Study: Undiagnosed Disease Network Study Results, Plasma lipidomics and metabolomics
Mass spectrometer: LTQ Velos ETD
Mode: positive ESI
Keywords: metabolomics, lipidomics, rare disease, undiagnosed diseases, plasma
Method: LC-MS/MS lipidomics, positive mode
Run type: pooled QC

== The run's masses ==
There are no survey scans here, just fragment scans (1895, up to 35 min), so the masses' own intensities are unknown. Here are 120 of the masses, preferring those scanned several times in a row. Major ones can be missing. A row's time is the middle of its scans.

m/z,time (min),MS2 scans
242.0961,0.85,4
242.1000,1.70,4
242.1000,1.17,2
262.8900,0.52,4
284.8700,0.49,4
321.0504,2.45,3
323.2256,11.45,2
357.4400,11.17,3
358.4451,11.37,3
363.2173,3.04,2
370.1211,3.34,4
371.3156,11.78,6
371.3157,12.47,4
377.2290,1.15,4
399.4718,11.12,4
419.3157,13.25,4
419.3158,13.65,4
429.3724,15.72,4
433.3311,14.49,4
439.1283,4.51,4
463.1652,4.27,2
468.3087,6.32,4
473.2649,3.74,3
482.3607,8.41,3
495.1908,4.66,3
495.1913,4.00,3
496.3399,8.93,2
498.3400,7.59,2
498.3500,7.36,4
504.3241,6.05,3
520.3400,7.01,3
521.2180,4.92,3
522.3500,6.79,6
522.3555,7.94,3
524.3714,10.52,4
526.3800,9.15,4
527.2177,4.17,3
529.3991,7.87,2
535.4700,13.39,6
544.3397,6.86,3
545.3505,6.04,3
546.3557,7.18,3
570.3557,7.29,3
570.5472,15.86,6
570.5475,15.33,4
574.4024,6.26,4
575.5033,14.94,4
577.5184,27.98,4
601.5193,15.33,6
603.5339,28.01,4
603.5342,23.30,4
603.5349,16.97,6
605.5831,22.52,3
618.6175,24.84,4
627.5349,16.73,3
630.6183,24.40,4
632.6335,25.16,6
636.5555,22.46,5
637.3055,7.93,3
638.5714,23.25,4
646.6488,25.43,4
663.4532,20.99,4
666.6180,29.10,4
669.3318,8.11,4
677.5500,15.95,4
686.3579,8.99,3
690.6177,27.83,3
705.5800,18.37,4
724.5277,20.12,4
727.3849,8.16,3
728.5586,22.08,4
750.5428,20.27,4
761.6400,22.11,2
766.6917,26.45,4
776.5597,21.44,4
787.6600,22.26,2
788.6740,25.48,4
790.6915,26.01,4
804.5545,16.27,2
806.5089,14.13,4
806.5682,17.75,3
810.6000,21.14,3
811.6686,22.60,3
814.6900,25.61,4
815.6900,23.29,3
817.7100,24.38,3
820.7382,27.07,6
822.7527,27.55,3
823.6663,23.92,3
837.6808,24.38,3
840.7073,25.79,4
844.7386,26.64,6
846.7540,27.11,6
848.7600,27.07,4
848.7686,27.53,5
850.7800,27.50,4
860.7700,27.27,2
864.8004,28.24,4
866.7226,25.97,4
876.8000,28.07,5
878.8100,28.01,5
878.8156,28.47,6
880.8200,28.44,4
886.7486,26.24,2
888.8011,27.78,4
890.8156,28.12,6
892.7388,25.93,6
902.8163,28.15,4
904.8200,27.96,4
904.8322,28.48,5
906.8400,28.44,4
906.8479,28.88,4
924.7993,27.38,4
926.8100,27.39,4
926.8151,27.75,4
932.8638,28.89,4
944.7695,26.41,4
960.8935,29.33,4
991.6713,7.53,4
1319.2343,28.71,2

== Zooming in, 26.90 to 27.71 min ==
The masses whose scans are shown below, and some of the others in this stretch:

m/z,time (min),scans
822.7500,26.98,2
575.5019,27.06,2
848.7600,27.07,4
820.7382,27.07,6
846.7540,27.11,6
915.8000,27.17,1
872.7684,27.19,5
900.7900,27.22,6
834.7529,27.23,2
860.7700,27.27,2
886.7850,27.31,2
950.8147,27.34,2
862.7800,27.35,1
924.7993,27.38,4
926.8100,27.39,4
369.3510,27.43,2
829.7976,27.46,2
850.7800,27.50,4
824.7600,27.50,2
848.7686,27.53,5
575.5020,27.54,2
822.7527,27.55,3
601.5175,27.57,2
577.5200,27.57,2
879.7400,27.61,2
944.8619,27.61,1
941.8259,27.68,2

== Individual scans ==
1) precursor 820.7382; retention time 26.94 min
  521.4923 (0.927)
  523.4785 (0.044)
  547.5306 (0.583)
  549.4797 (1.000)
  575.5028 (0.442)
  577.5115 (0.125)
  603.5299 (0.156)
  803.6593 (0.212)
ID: The ion is C51H98NO6+. Likely class: Glycerolipids.
Assigned peaks:
- 521.4923 = C34H65O3+
- 575.5028 = C37H67O4+

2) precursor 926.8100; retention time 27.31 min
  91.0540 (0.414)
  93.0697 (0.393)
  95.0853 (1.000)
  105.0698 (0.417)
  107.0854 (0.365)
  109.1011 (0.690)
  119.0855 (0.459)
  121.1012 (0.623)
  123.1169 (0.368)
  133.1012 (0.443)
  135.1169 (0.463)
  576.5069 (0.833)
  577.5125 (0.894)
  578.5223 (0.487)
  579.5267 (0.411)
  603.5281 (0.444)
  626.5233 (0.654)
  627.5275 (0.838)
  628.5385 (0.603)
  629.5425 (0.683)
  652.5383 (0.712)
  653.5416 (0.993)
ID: Best ion formula, uncertain: C59H106NO6+.

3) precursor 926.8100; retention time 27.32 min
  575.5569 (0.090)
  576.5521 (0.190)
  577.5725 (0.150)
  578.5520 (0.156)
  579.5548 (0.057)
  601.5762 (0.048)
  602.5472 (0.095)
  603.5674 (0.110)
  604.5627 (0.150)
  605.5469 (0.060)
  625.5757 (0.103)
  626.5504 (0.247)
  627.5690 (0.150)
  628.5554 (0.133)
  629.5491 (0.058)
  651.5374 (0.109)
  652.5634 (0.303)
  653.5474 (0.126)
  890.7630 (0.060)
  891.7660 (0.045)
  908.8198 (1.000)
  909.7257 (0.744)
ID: Best ion formula, uncertain: C59H106NO6+. The selected precursor is its M+2 isotope peak.

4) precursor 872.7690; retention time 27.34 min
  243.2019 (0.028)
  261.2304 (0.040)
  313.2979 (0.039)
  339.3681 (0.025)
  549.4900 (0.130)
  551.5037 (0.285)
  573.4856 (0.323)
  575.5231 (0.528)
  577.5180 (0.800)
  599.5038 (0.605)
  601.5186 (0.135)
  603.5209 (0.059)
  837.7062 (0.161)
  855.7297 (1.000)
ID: The ion is C55H102NO6+. Likely class: Glycerolipids.
Assigned peaks:
- 549.4900 = C35H65O4+
- 551.5037 = C35H67O4+
- 573.4856 = C37H65O4+
- 575.5231 = C34H71O6+
- 577.5180 = C37H69O4+
- 599.5038 = C39H67O4+
- 601.5186 = C39H69O4+

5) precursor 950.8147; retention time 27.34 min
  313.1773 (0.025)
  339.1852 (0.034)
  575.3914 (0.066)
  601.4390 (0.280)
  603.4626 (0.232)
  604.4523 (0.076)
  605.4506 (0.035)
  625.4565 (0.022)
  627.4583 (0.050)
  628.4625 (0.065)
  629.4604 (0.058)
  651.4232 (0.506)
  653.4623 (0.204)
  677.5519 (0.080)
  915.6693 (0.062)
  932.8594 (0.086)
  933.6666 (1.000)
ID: Best ion formula, uncertain: C61H108NO6+. Some main peaks are unassigned, so the spectrum may be mixed.

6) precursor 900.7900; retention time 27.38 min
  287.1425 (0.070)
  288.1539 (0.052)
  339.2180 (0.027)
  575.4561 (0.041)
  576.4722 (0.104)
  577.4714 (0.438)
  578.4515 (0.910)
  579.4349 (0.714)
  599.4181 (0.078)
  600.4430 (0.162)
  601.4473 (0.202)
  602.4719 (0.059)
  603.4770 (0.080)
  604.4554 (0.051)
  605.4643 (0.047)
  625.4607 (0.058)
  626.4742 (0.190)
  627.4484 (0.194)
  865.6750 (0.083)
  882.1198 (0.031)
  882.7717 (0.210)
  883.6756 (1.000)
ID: Best ion formula, uncertain: C57H104NO6+. The selected precursor is its M+2 isotope peak.

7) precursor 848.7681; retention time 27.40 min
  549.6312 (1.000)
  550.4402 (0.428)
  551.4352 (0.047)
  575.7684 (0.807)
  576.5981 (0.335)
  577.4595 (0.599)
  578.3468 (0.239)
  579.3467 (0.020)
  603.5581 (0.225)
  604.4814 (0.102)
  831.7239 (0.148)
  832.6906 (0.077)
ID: Best ion formula, uncertain: C53H102NO6+.

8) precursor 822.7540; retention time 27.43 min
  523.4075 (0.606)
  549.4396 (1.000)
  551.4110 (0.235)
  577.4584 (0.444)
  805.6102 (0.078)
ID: Best ion formula, uncertain: C51H100NO6+. A better scan would help confirm this. Some main peaks are unassigned, so the spectrum may be mixed.

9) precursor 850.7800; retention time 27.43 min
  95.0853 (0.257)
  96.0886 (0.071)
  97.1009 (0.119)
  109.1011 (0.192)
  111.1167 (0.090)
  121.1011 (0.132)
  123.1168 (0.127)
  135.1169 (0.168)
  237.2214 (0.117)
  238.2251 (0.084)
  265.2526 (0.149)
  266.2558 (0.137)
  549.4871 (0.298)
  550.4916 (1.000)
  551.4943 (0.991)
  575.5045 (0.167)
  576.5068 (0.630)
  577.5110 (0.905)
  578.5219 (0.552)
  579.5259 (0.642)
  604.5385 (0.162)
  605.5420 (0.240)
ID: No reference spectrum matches. No formula scored well. Small ions: 135.1169 C10H15+, 123.1168 C9H15+, 121.1011 C9H13+, 111.1167 C8H15+, 109.1011 C8H13+, 97.1009 C7H13+, 95.0853 C7H11+.

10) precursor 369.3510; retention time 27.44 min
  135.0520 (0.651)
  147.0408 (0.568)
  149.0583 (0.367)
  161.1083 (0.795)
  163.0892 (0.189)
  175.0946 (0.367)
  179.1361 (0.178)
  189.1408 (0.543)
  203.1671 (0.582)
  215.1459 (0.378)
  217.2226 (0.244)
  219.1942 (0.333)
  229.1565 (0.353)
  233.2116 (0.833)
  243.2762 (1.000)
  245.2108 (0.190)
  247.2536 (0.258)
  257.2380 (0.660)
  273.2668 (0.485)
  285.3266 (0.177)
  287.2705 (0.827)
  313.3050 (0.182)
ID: The ion is C27H45+. A better scan would help confirm this. Some main peaks are unassigned, so the spectrum may be mixed.

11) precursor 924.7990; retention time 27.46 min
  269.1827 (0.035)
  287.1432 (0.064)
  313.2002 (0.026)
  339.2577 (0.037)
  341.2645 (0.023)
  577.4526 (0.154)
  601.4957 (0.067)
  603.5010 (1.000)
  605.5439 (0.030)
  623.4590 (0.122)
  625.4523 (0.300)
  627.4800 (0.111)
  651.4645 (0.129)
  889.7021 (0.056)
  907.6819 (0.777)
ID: The ion is C59H106NO6+. A better scan would help confirm this. Some main peaks are unassigned, so the spectrum may be mixed.

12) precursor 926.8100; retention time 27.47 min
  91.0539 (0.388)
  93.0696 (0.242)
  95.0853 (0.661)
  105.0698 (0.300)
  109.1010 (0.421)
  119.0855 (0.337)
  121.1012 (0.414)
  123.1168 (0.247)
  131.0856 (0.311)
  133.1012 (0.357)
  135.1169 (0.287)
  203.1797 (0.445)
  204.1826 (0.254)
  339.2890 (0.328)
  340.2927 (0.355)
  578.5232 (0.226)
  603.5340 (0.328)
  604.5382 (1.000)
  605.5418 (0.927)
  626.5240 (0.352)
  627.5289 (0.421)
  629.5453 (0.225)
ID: The ion is C59H106NO6+. Likely class: Glycerolipids. The selected precursor is its M+2 isotope peak.

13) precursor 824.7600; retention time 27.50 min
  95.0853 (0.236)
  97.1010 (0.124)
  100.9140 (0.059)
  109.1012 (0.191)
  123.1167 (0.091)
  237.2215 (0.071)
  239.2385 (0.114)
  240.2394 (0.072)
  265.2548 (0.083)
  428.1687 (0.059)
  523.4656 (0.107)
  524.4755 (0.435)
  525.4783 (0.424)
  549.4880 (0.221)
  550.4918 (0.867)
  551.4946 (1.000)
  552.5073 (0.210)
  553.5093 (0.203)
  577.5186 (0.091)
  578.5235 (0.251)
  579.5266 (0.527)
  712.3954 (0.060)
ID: The ion is C51H100NO6+. The selected precursor is its M+2 isotope peak.

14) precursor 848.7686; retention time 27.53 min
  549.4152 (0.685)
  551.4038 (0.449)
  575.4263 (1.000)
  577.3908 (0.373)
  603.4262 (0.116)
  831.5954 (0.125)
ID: The ion is C53H102NO6+. A better scan would help confirm this. Some main peaks are unassigned, so the spectrum may be mixed.

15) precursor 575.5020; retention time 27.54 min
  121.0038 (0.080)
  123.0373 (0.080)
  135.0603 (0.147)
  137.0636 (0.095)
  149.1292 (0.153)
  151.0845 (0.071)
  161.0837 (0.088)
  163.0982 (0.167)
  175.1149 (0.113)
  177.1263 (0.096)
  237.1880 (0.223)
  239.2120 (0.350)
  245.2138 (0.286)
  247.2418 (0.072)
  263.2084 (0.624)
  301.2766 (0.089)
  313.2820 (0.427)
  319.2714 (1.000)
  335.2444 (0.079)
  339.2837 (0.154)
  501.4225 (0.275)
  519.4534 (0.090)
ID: The ion is C37H67O4+. A better scan would help confirm this. Some main peaks are unassigned, so the spectrum may be mixed.

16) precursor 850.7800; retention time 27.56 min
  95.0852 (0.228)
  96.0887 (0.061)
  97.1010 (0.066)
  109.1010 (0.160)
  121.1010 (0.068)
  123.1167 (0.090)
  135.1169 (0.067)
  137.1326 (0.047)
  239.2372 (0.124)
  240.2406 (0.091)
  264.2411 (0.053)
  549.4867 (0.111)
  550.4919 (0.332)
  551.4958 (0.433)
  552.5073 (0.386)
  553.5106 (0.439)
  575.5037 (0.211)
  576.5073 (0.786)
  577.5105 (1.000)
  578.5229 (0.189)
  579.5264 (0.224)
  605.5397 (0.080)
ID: Best ion formula, uncertain: C53H102NO6+. The selected precursor is its M+2 isotope peak.

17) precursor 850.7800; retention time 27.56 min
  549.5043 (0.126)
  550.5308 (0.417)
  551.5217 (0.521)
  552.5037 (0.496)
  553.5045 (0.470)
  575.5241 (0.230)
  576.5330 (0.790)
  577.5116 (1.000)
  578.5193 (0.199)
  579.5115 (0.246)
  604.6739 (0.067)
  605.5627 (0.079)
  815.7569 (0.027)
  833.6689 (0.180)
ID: Best ion formula, uncertain: C53H102NO6+. The selected precursor is its M+2 isotope peak.

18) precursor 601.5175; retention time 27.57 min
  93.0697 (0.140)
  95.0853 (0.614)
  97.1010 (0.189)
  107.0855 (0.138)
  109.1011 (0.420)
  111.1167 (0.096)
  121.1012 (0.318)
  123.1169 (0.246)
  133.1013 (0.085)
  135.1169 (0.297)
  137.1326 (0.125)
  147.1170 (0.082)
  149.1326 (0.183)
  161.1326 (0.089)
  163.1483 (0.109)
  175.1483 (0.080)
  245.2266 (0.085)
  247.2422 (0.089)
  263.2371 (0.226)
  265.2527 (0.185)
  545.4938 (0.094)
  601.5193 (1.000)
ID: Ion C39H69O4+, likely [M+H-H2O]+ of C39H70O5; structure open.
Assigned peaks:
- 93.0697 = C7H9+
- 95.0853 = C7H11+
- 97.1010 = C7H13+
- 107.0855 = C8H11+
- 109.1011 = C8H13+
- 111.1167 = C8H15+
- 121.1012 = C9H13+
- 123.1169 = C9H15+
- 133.1013 = C10H13+
- 135.1169 = C10H15+
- 137.1326 = C10H17+
- 147.1170 = C11H15+
- 149.1326 = C11H17+
- 161.1326 = C12H17+
- 163.1483 = C12H19+
- 175.1483 = C13H19+
- 245.2266 = C18H29+
- 247.2422 = C18H31+
- 263.2371 = C18H31O+
- 265.2527 = C18H33O+
- 545.4938 = C36H65O3+
- 601.5193 = C39H69O4+ (precursor)

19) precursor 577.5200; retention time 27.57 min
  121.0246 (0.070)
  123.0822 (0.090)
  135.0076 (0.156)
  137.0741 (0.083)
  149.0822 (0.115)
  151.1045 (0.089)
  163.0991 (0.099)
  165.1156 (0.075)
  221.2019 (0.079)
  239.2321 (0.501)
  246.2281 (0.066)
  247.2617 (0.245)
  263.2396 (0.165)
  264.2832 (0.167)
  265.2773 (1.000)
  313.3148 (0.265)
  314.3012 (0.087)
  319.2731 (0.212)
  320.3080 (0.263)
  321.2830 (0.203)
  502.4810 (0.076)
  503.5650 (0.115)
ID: The ion is C37H69O4+. A better scan would help confirm this. Some main peaks are unassigned, so the spectrum may be mixed.

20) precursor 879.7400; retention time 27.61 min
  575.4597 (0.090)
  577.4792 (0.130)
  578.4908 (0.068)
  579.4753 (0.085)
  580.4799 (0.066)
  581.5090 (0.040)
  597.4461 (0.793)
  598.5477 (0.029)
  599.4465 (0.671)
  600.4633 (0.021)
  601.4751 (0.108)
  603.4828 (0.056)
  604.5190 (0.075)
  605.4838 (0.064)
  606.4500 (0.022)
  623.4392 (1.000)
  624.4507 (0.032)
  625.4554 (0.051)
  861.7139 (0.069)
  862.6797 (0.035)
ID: The ion is C55H100NaO6+. A better scan would help confirm this.

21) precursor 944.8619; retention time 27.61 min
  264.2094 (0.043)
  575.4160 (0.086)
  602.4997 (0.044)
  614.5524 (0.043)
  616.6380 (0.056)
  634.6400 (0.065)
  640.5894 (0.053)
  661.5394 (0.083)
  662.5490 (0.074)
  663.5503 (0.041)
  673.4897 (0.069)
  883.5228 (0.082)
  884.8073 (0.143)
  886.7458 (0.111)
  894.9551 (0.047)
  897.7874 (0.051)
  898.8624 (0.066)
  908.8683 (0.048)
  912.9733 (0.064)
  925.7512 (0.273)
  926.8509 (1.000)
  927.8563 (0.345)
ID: The ion is C60H114NO6+.
Assigned peaks:
- 614.5524 = C40H72NO3+
- 616.6380 = C42H82NO+
- 640.5894 = C39H78NO5+
- 661.5394 = C41H73O6+
- 884.8073 = C57H106NO5+
- 898.8624 = C59H112NO4+
- 926.8509 = C60H112NO5+

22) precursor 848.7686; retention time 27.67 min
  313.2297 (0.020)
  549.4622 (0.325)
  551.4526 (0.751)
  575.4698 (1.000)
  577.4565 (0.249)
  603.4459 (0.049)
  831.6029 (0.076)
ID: The ion is C53H102NO6+. A better scan would help confirm this. Some main peaks are unassigned, so the spectrum may be mixed.

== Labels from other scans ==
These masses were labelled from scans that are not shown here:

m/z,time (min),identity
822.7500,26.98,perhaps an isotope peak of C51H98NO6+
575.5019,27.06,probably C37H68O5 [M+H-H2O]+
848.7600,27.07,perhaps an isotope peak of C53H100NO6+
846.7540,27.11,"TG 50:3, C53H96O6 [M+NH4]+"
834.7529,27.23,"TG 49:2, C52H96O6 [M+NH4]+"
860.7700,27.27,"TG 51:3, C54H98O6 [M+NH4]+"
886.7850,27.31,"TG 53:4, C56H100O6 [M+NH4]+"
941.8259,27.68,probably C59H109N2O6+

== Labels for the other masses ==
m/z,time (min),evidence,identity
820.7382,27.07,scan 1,C51H98NO6+
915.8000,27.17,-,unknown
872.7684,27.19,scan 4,C55H102NO6+
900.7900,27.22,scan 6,perhaps an isotope peak of C57H104NO6+
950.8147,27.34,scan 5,tentatively C61H108NO6+ (the spectrum may be mixed)
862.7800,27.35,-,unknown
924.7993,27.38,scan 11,probably C59H106NO6+ (the spectrum may be mixed)
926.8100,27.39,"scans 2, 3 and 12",perhaps an isotope peak of C59H106NO6+
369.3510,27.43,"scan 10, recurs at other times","probably C27H45+ (the spectrum may be mixed) (perhaps background, or a peak's tail)"
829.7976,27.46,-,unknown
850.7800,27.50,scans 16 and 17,perhaps an isotope peak of C53H102NO6+
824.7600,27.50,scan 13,perhaps an isotope peak of C51H100NO6+
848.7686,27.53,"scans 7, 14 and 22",tentatively C53H102NO6+
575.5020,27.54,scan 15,probably C37H67O4+ (the spectrum may be mixed)
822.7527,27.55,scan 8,tentatively C51H100NO6+ (the spectrum may be mixed)
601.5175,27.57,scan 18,probably C39H70O5 [M+H-H2O]+
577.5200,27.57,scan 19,probably C37H69O4+ (the spectrum may be mixed)
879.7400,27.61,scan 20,probably C55H100NaO6+
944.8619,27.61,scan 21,C60H114NO6+